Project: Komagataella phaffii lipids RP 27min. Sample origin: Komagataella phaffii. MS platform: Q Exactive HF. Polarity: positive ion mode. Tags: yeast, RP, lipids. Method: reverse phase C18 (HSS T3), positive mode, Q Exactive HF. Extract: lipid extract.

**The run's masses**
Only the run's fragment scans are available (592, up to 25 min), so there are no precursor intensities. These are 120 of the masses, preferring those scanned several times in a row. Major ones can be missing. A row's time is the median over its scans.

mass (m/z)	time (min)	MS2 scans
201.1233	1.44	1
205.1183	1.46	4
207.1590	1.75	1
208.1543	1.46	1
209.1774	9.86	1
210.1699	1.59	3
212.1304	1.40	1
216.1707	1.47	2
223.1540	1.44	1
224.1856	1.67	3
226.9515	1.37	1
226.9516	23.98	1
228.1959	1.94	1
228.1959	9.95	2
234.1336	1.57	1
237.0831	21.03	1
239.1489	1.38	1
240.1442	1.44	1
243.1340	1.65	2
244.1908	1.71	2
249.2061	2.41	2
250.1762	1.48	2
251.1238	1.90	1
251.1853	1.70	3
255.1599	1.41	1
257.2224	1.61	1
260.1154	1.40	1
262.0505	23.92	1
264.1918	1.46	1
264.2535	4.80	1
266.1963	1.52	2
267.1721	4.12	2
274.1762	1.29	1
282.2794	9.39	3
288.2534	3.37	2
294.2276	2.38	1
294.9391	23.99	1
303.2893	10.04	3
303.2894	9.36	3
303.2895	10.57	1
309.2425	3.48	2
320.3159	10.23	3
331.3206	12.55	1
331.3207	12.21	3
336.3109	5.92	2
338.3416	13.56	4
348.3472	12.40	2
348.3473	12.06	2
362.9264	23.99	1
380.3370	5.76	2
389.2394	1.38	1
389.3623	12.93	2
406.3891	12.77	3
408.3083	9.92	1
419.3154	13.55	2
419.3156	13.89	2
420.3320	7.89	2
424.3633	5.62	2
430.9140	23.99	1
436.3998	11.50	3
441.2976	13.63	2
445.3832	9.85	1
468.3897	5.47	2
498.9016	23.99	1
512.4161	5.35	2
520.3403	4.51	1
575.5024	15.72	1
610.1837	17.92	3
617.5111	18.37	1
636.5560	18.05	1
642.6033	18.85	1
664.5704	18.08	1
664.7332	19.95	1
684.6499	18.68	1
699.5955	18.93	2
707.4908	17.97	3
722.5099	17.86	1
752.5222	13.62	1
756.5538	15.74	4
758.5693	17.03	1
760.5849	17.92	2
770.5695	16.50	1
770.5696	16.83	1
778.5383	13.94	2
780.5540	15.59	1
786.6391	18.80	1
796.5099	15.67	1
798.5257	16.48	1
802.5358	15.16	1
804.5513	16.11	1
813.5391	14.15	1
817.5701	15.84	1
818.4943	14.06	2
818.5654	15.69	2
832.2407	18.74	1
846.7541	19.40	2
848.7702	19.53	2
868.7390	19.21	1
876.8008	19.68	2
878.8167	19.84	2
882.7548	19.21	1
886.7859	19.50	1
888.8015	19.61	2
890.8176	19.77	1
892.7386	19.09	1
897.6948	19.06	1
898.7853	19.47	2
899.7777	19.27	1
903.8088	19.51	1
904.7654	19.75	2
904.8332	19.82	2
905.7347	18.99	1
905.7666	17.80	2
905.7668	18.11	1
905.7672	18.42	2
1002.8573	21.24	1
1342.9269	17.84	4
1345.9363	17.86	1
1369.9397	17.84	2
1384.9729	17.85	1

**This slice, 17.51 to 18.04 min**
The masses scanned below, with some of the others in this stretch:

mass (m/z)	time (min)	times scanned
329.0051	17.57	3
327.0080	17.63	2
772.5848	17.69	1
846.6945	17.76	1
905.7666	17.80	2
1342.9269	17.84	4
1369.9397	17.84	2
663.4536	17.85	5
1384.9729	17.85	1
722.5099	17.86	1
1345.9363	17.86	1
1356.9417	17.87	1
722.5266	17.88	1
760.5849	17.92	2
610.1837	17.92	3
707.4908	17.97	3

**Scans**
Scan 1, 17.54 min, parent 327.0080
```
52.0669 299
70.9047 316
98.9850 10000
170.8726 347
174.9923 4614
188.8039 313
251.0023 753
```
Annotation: Tentative composition C9H19Cl3O4P+. The call may need more than this one scan. (p = 0.69)

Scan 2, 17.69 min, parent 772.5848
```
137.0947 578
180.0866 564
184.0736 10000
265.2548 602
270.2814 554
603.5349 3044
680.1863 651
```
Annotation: Formula only (level 4): ion C43H83NO8P+; adduct uncertain.
Annotated peaks:
- 265.2548 C18H33O+
- 270.2814 C17H36NO+

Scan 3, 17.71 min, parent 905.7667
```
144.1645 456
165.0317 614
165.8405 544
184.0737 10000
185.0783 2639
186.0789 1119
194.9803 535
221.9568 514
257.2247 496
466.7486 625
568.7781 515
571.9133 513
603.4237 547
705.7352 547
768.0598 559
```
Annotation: Tentatively the lipid PC 43:0 (C51H102NO8P, [M+NH4]+). (p = 0.69).
Annotated peaks:
- 257.2247 C14H29N2O2+

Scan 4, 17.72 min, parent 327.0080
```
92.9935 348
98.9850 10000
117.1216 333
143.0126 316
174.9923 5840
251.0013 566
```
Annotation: Tentative composition C9H19Cl3O4P+. (p = 0.80).
Ranked candidates for C9H18Cl3O4P [M+H]+:
- Tris(2-chloropropyl) phosphate, CC(Cl)COP(=O)(OCC(C)Cl)OCC(C)Cl 19%
- Tris(1-chloro-2-propyl)phosphate, CC(CCl)OP(=O)(OC(C)CCl)OC(C)CCl 17%
- bis(1-chloropropan-2-yl) 2-chloropropyl phosphate, CC(Cl)COP(=O)(OC(C)CCl)OC(C)CCl 6%
- 1-chloropropan-2-yl bis(2-chloropropyl) phosphate, CC(Cl)COP(=O)(OCC(C)Cl)OC(C)CCl 4%
- Tris(3-chloropropyl) phosphate, O=P(OCCCCl)(OCCCCl)OCCCCl 4%
- other 50%

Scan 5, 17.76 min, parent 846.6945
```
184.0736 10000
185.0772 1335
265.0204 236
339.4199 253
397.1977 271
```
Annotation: [M+H]+ of PC 40:0, C48H96NO8P (rule-based lipid annotation). Only the total of carbons and double bonds is known.

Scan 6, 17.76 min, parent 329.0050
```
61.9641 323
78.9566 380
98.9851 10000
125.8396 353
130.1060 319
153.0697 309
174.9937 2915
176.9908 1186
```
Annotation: Tentative composition C9H19Cl3O4P+. What was isolated is the M+2 isotope of that ion. (p = 0.77)

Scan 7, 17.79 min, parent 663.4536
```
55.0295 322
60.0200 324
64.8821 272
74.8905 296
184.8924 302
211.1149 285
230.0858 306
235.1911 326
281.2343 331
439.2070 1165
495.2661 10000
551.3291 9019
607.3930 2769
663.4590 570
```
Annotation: Composition C42H64O4P+; not identified further. This scan alone may not settle the call.

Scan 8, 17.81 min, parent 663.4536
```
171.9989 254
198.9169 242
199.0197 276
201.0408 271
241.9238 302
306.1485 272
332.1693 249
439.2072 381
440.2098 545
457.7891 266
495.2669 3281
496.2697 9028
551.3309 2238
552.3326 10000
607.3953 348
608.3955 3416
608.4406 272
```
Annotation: [M+H]+ of C42H63O4P, probably Tris(2,4-di-tert-butylphenyl)phosphate, CC(C)(C)c1ccc(OP(=O)(Oc2ccc(C(C)(C)C)cc2C(C)(C)C)Oc2ccc(C(C)(C)C)cc2C(C)(C)C)c(C(C)(C)C)c1.

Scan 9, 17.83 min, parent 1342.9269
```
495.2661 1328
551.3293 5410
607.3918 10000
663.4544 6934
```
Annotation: Composition C84H130NO8P2+; not identified further. Another ion of the same compound would help confirm this. Much of the strong signal is not assigned to this ion.

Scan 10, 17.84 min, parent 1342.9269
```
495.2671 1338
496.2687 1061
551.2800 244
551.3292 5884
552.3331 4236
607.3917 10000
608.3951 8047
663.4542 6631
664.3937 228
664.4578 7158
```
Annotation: Composition C84H130NO8P2+; not identified further. Another ion of the same compound would help confirm this. Much of the strong signal is not assigned to this ion.

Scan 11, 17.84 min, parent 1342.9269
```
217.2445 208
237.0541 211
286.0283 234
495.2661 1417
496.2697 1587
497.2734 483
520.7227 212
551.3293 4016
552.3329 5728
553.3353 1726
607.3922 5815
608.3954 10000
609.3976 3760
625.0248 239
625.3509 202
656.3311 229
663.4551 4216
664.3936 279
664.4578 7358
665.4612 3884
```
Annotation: Composition C84H130NO8P2+; not identified further. Another ion of the same compound would help confirm this. Much of the strong signal is not assigned to this ion.

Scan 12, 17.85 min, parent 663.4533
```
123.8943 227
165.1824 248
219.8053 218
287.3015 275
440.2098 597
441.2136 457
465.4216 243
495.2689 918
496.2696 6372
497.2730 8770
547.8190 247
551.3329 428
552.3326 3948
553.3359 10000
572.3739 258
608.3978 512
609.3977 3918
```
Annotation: Composition C42H64O4P+; not identified further. This scan alone may not settle the call. Much of the strong signal is not assigned to this ion.

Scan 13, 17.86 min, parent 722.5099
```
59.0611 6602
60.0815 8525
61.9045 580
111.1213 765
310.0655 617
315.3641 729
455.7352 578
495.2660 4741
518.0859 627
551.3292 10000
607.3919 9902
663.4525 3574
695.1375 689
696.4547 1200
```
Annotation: Low-mass fragments fit 60.0815 C3H10N+, 59.0611 C2H7N2+. Candidate ion formulas, none certain: C43H68N3O6+ 0.10. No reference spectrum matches.

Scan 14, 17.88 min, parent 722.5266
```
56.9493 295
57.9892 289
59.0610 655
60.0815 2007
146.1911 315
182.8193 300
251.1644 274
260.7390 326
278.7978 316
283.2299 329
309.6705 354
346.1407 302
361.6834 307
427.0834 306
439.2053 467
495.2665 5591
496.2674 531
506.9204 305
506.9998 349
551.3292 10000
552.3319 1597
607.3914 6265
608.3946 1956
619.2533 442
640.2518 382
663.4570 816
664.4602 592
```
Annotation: Low-mass fragments fit 60.0815 C3H10N+, 59.0610 C2H7N2+. No confident formula. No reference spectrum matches.

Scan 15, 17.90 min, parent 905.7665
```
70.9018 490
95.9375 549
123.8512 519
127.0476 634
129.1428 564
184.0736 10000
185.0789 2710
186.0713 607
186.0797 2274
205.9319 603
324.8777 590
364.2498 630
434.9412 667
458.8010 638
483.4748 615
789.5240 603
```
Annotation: Tentative composition C51H106N2O8P+.

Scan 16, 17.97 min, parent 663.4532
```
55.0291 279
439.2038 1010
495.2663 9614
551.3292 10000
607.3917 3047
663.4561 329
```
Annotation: Composition C42H64O4P+; not identified further. This scan alone may not settle the call.

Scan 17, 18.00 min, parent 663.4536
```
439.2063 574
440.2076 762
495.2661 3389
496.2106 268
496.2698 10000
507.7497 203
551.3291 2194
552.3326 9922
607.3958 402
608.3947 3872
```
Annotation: [M+H]+ of C42H63O4P, probably Tris(2,4-di-tert-butylphenyl)phosphate, CC(C)(C)c1ccc(OP(=O)(Oc2ccc(C(C)(C)C)cc2C(C)(C)C)Oc2ccc(C(C)(C)C)cc2C(C)(C)C)c(C(C)(C)C)c1.

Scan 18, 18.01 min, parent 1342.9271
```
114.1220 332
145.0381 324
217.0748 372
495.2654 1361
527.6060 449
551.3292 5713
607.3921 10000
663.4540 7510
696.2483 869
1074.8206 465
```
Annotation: Composition C84H130NO8P2+; not identified further. Another ion of the same compound would help confirm this. Much of the strong signal is not assigned to this ion.

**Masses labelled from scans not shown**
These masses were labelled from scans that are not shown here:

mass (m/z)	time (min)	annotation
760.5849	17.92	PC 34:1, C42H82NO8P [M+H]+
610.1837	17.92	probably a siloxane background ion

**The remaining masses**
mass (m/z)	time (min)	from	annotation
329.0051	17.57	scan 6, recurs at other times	perhaps an isotope peak of C9H19Cl3O4P+ (perhaps background, or a peak's tail)
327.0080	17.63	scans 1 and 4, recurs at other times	tentatively C9H19Cl3O4P+ (perhaps background, or a peak's tail)
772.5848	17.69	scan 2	C43H83NO8P+
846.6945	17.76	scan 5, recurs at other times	PC 40:0, C48H96NO8P [M+H]+ (perhaps background, or a peak's tail)
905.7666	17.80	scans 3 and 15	tentatively PC 43:0, C51H102NO8P [M+NH4]+
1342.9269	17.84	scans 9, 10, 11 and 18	probably C84H130NO8P2+ (the spectrum may be mixed)
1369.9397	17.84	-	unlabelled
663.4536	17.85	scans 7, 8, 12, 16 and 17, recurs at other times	likely Tris(2,4-di-tert-butylphenyl)phosphate, C42H63O4P [M+H]+, usually a lab contaminant (perhaps background, or a peak's tail)
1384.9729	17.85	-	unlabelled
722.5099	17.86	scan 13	unlabelled
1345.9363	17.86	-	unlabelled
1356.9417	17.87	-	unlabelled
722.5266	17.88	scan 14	unlabelled
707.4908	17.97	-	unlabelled